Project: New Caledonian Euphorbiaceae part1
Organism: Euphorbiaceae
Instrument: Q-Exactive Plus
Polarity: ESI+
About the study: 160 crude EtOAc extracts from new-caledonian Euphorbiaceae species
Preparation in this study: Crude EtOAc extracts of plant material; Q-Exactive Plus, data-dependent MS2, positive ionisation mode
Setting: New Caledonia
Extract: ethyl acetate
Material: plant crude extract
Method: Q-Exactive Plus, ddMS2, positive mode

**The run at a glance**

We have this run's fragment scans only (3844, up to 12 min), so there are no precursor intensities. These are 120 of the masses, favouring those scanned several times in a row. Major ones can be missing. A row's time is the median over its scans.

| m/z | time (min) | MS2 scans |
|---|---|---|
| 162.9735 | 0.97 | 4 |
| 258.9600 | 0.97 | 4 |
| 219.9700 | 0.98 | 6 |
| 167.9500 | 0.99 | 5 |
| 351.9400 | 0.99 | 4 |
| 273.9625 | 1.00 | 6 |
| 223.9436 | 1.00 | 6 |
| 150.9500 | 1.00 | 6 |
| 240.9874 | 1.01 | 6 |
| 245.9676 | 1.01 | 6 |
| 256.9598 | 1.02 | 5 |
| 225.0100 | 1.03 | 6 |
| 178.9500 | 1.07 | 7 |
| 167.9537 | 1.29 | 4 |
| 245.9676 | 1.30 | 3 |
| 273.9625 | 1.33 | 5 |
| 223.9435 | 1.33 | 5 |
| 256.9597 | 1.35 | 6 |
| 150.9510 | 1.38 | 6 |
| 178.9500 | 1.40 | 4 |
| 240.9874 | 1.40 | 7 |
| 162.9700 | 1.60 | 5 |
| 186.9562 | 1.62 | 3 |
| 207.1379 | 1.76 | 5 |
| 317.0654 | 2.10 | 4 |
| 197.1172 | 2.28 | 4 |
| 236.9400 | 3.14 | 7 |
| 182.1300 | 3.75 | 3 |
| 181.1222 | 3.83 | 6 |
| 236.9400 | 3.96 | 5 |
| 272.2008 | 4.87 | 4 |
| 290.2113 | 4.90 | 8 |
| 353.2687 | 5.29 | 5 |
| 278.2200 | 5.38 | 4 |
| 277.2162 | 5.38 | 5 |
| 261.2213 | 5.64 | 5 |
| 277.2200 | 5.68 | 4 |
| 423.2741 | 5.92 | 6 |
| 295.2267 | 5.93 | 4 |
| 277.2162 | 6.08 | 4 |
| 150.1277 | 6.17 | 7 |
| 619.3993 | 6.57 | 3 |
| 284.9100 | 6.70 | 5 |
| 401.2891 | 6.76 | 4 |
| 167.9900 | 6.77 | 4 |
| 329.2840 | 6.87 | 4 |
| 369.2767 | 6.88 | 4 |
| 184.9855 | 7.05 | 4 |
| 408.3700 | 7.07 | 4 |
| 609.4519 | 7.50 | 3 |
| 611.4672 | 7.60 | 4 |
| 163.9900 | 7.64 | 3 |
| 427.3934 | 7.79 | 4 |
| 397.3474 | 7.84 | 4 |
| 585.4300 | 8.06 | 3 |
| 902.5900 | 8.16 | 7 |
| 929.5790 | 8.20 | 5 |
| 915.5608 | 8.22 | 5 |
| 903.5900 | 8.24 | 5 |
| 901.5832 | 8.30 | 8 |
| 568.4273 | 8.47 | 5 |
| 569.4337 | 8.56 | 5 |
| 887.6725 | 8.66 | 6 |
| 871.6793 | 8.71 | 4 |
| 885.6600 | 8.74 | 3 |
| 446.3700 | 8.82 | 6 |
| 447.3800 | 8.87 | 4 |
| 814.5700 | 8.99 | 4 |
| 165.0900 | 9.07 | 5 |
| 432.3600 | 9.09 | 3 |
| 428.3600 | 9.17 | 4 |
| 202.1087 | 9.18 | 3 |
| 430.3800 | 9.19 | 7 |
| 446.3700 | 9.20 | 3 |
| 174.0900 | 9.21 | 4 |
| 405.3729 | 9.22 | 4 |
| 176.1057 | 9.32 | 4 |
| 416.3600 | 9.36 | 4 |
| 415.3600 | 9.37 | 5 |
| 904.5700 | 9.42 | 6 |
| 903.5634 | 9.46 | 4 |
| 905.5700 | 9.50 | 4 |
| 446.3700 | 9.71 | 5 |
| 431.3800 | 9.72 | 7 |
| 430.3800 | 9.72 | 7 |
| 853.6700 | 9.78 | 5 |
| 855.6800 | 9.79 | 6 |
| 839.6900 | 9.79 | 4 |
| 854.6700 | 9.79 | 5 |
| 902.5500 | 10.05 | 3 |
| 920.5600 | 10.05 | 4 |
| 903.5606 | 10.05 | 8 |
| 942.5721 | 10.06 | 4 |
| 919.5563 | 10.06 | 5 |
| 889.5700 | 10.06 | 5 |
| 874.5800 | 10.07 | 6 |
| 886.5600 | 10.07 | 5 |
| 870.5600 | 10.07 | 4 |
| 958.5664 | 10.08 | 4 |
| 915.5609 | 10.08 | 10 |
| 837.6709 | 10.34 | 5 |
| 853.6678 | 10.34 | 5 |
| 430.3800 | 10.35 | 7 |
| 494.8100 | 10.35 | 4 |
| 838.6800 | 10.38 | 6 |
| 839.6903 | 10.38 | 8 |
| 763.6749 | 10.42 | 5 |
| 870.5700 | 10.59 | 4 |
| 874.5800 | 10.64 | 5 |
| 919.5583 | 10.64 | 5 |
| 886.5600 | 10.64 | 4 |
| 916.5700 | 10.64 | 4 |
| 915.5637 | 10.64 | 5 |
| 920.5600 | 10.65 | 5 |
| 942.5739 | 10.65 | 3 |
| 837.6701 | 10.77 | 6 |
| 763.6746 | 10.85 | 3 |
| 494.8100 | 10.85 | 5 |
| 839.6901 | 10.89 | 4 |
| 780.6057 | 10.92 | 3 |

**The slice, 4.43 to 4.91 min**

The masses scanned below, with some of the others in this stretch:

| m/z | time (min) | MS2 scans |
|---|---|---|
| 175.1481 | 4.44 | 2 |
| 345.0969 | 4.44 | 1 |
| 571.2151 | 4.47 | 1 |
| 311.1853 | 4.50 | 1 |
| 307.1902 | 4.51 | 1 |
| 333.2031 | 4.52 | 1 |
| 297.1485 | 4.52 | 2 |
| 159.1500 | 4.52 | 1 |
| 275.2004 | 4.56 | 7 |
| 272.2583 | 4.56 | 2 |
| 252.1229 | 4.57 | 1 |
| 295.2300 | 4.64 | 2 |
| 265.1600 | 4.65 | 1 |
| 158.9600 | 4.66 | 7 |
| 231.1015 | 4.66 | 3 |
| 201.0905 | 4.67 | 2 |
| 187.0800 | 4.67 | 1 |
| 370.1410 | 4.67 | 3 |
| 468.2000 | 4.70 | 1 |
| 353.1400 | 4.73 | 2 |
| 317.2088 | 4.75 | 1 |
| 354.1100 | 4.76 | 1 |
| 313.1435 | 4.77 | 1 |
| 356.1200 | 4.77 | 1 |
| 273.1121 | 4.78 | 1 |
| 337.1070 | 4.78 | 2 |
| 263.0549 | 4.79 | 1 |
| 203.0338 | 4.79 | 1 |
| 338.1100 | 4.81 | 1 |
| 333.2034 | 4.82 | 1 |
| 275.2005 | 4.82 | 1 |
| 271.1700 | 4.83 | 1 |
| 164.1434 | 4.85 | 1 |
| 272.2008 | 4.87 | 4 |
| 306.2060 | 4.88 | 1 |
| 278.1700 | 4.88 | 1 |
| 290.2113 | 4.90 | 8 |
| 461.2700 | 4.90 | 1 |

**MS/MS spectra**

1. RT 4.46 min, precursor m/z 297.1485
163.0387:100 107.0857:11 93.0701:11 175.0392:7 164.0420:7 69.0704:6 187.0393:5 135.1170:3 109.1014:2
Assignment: Anisocoumarin h, C19H22O4, [M+H-H2O]+, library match (level 2). SMILES CC(C)=CC(O)CC(C)=CCOc1ccc2ccc(=O)oc2c1. (Prenol lipids).
Fragment ions:
m/z 69.0704 C5H9+
m/z 93.0701 C7H9+
m/z 107.0857 C8H11+ (loss of C11H10O3)
m/z 163.0387 C9H7O3+ (*Oc1ccc2ccc(=O)oc2c1)
m/z 175.0392 C10H7O3+ (*COc1ccc2ccc(=O)oc2c1)
m/z 187.0393 C11H7O3+ (loss of C8H14)

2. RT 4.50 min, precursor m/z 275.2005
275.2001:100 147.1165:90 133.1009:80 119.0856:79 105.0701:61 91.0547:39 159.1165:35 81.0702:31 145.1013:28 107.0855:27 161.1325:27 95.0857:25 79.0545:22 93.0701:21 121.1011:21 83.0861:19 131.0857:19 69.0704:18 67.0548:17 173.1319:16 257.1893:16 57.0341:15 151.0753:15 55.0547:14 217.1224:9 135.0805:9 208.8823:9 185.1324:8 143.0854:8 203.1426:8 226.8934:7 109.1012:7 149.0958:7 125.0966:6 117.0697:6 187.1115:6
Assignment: [M+H-H2O]+ of FA 18:4;O, C18H28O3; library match, given at the level the spectrum supports. Compound class: fatty acid.
Fragment ions:
m/z 55.0547 C4H7+
m/z 57.0341 C3H5O+
m/z 67.0548 C5H7+
m/z 69.0704 C5H9+
m/z 79.0545 C6H7+ (loss of C12H20O2)
m/z 81.0702 C6H9+ (loss of C12H18O2)
m/z 83.0861 C6H11+ (loss of C12H16O2)
m/z 91.0547 C7H7+ (loss of C11H20O2)
m/z 93.0701 C7H9+ (loss of C11H18O2)
m/z 95.0857 C7H11+ (loss of C11H16O2)
m/z 105.0701 C8H9+ (loss of C10H18O2)
m/z 107.0855 C8H11+ (loss of C10H16O2)
m/z 109.1012 C8H13+ (loss of C10H14O2)
m/z 117.0697 C9H9+ (loss of C9H18O2)
m/z 119.0856 C9H11+ (loss of C9H16O2)
m/z 125.0966 C8H13O+ (loss of C10H14O)
m/z 131.0857 C10H11+ (loss of C8H16O2)
m/z 135.0805 C9H11O+ (loss of C9H16O)
m/z 143.0854 C11H11+ (loss of C7H16O2)
m/z 145.1013 C11H13+ (loss of C7H14O2)
m/z 147.1165 C11H15+ (loss of C7H12O2)
m/z 149.0958 C10H13O+ (loss of C8H14O)
m/z 159.1165 C12H15+ (loss of C6H12O2)
m/z 161.1325 C12H17+ (loss of C6H10O2)
m/z 173.1319 C13H17+ (loss of C5H10O2)
m/z 185.1324 C14H17+ (loss of C4H10O2)
m/z 257.1893 C18H25O+ (loss of H2O)
m/z 275.2001 precursor

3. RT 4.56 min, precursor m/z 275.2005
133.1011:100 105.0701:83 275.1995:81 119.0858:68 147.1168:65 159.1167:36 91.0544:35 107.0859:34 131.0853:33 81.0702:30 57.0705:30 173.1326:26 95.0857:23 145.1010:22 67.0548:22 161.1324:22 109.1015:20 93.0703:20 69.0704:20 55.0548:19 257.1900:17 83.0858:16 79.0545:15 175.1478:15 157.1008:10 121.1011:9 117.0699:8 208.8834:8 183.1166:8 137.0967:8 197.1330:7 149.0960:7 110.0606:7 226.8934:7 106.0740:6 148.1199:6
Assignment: Lipid FA 18:4;O (C18H28O3, [M+H-H2O]+), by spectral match. Class: fatty acid.
Fragment ions:
m/z 55.0548 C4H7+
m/z 67.0548 C5H7+
m/z 69.0704 C5H9+
m/z 79.0545 C6H7+ (loss of C12H20O2)
m/z 81.0702 C6H9+ (loss of C12H18O2)
m/z 83.0858 C6H11+ (loss of C12H16O2)
m/z 91.0544 C7H7+ (loss of C11H20O2)
m/z 93.0703 C7H9+ (loss of C11H18O2)
m/z 95.0857 C7H11+ (loss of C11H16O2)
m/z 105.0701 C8H9+ (loss of C10H18O2)
m/z 107.0859 C8H11+ (loss of C10H16O2)
m/z 109.1015 C8H13+ (loss of C10H14O2)
m/z 117.0699 C9H9+ (loss of C9H18O2)
m/z 119.0858 C9H11+ (loss of C9H16O2)
m/z 131.0853 C10H11+ (loss of C8H16O2)
m/z 137.0967 C9H13O+ (loss of C9H14O)
m/z 145.1010 C11H13+ (loss of C7H14O2)
m/z 147.1168 C11H15+ (loss of C7H12O2)
m/z 149.0960 C10H13O+ (loss of C8H14O)
m/z 157.1008 C12H13+ (loss of C6H14O2)
m/z 159.1167 C12H15+ (loss of C6H12O2)
m/z 161.1324 C12H17+ (loss of C6H10O2)
m/z 173.1326 C13H17+ (loss of C5H10O2)
m/z 257.1900 C18H25O+ (loss of H2O)
m/z 275.1995 precursor

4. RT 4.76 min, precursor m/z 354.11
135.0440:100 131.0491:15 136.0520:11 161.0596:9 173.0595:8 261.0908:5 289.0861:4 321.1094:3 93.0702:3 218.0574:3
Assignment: Formula: undetermined. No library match.

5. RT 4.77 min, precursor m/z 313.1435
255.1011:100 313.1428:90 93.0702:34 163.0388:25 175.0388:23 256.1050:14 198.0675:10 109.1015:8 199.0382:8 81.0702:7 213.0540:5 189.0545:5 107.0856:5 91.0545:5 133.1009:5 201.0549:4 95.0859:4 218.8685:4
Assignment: Fragments with one fitting formula: 109.1015 C8H13+, 93.0702 C7H9+, 81.0702 C6H9+. Formula: undetermined. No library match.

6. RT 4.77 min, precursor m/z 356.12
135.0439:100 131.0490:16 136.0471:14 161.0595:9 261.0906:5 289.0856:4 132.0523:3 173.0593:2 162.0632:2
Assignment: Formula: undetermined. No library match.

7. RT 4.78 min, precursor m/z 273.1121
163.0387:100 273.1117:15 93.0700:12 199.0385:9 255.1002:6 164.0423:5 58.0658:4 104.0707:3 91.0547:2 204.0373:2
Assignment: Fragments with one fitting formula: 93.0700 C7H9+. Formula: undetermined. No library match.

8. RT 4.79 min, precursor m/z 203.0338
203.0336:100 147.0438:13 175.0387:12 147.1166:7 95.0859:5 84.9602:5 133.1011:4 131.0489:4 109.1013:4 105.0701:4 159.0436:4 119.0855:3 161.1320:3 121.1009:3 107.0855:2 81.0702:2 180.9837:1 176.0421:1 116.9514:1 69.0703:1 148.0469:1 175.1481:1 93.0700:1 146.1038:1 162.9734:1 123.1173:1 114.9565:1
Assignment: Fragments with one fitting formula: 131.0489 C9H7O+. Formula: undetermined. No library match.

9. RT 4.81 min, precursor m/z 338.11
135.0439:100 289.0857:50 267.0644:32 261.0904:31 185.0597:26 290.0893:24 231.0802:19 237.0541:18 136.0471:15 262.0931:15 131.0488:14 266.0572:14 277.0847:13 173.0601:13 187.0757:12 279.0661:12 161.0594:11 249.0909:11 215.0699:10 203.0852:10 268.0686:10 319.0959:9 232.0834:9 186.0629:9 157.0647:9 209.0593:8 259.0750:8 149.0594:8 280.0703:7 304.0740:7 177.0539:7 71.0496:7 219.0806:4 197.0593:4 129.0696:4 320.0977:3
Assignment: [M+H-H2O]+ of C20H18O6, probably Sesamin, c1cc2c(cc1C1OCC3C(c4ccc5c(c4)OCO5)OCC13)OCO2. The selected precursor is its M+1 isotope peak.

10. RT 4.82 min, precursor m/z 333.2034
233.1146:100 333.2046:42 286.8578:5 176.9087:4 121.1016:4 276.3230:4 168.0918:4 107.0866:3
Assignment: Formula: undetermined. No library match.

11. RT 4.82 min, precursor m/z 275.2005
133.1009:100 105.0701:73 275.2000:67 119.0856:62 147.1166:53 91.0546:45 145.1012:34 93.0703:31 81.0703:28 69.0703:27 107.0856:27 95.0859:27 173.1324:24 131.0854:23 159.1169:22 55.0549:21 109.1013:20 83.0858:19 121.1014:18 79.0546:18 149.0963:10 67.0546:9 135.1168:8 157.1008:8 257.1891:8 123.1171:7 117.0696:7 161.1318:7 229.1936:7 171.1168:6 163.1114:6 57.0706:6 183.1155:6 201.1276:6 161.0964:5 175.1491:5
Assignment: C18H28O3, seen as [M+H-H2O]+: FA 18:4;O. The places of the oxygens and of any double bond are not determined. Class: fatty acid.
Fragment ions:
m/z 55.0549 C4H7+
m/z 67.0546 C5H7+
m/z 69.0703 C5H9+
m/z 79.0546 C6H7+ (loss of C12H20O2)
m/z 81.0703 C6H9+ (loss of C12H18O2)
m/z 83.0858 C6H11+ (loss of C12H16O2)
m/z 91.0546 C7H7+ (loss of C11H20O2)
m/z 93.0703 C7H9+ (loss of C11H18O2)
m/z 95.0859 C7H11+ (loss of C11H16O2)
m/z 105.0701 C8H9+ (loss of C10H18O2)
m/z 107.0856 C8H11+ (loss of C10H16O2)
m/z 109.1013 C8H13+ (loss of C10H14O2)
m/z 117.0696 C9H9+ (loss of C9H18O2)
m/z 119.0856 C9H11+ (loss of C9H16O2)
m/z 123.1171 C9H15+ (loss of C9H12O2)
m/z 131.0854 C10H11+ (loss of C8H16O2)
m/z 145.1012 C11H13+ (loss of C7H14O2)
m/z 147.1166 C11H15+ (loss of C7H12O2)
m/z 149.0963 C10H13O+ (loss of C8H14O)
m/z 157.1008 C12H13+ (loss of C6H14O2)
m/z 159.1169 C12H15+ (loss of C6H12O2)
m/z 161.1318 C12H17+ (loss of C6H10O2)
m/z 163.1114 C11H15O+ (loss of C7H12O)
m/z 171.1168 C13H15+ (loss of C5H12O2)
m/z 173.1324 C13H17+ (loss of C5H10O2)
m/z 275.2000 precursor

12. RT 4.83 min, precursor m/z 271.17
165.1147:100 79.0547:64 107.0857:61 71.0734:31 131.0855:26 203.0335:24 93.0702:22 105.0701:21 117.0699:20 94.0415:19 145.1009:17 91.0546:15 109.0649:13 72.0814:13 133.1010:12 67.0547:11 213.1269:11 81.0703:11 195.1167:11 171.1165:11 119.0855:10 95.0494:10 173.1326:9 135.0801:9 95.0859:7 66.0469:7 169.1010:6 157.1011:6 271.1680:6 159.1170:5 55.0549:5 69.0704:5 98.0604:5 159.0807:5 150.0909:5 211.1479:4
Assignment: Fragments with one fitting formula: 173.1326 C13H17+, 171.1165 C13H15+, 169.1010 C13H13+, 159.1170 C12H15+, 157.1011 C12H13+, 145.1009 C11H13+, 135.0801 C9H11O+, 131.0855 C10H11+, 119.0855 C9H11+, 117.0699 C9H9+, 109.0649 C7H9O+, 107.0857 C8H11+, 105.0701 C8H9+, 95.0859 C7H11+, 95.0494 C6H7O+, 93.0702 C7H9+, 91.0546 C7H7+, 81.0703 C6H9+, 79.0547 C6H7+, 72.0814 C4H10N+, 69.0704 C5H9+, 67.0547 C5H7+. Formula: undetermined. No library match.

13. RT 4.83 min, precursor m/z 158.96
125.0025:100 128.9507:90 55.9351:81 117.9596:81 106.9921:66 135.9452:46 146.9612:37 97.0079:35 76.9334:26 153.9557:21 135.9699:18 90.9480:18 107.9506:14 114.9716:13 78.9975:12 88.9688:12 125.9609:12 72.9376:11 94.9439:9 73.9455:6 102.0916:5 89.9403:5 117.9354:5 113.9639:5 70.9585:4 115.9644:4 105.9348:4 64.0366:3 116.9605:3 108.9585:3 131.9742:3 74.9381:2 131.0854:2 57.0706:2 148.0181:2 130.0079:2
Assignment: Reads as calcium adduct ion (CaC4H2NO2Na+).

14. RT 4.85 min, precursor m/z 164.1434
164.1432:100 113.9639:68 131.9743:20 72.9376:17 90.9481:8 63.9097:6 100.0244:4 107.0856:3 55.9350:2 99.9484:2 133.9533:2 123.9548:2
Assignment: Reads as inorganic or metal-containing ion.

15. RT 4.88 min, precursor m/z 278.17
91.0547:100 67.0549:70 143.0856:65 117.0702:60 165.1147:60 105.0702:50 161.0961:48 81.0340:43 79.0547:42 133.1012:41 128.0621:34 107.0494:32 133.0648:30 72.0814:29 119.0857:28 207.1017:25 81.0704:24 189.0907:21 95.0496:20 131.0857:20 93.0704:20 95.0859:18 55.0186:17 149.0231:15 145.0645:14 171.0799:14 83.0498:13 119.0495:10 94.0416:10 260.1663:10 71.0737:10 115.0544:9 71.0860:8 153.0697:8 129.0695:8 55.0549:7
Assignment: Fragments with one fitting formula: 143.0856 C11H11+, 131.0857 C10H11+, 129.0695 C10H9+, 119.0857 C9H11+, 117.0702 C9H9+, 115.0544 C9H7+, 105.0702 C8H9+, 95.0859 C7H11+, 93.0704 C7H9+, 91.0547 C7H7+, 81.0704 C6H9+, 79.0547 C6H7+, 72.0814 C4H10N+, 71.0860 C5H11+. Formula: undetermined. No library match.

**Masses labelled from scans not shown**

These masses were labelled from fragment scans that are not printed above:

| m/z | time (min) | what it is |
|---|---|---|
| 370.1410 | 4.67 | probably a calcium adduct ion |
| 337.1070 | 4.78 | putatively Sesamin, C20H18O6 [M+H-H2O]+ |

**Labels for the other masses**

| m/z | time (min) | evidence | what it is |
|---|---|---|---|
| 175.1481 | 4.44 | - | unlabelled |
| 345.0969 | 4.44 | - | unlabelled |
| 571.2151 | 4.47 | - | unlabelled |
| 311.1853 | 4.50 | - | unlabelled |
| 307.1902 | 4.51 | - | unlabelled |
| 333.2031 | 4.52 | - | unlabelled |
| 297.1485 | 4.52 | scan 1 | putatively Anisocoumarin h, C19H22O4 [M+H-H2O]+ |
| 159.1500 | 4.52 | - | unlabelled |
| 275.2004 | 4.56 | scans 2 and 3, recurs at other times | putatively FA 18:4;O, C18H28O3 [M+H-H2O]+ (perhaps background, or a peak's tail) |
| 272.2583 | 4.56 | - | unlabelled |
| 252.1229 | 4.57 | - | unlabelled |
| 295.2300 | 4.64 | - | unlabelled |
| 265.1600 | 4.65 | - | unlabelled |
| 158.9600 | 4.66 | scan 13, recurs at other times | probably a calcium adduct ion (perhaps background, or a peak's tail) |
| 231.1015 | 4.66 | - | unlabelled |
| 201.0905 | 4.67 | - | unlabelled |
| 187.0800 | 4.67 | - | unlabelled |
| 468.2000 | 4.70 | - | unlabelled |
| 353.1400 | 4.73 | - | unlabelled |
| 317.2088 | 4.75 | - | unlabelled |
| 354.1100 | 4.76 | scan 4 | unlabelled |
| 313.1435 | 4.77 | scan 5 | unlabelled |
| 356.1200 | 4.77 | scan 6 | unlabelled |
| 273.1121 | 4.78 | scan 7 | unlabelled |
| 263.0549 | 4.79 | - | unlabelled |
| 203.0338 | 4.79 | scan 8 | unlabelled |
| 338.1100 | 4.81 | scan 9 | perhaps an isotope peak of C20H17O5+ |
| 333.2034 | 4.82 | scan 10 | unlabelled |
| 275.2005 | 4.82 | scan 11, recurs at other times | putatively FA 18:4;O, C18H28O3 [M+H-H2O]+ (perhaps background, or a peak's tail) |
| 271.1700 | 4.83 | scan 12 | unlabelled |
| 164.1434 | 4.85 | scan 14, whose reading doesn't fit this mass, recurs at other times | unlabelled (perhaps background, or a peak's tail) |
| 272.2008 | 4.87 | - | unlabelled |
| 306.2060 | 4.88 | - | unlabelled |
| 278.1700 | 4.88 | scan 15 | unlabelled |
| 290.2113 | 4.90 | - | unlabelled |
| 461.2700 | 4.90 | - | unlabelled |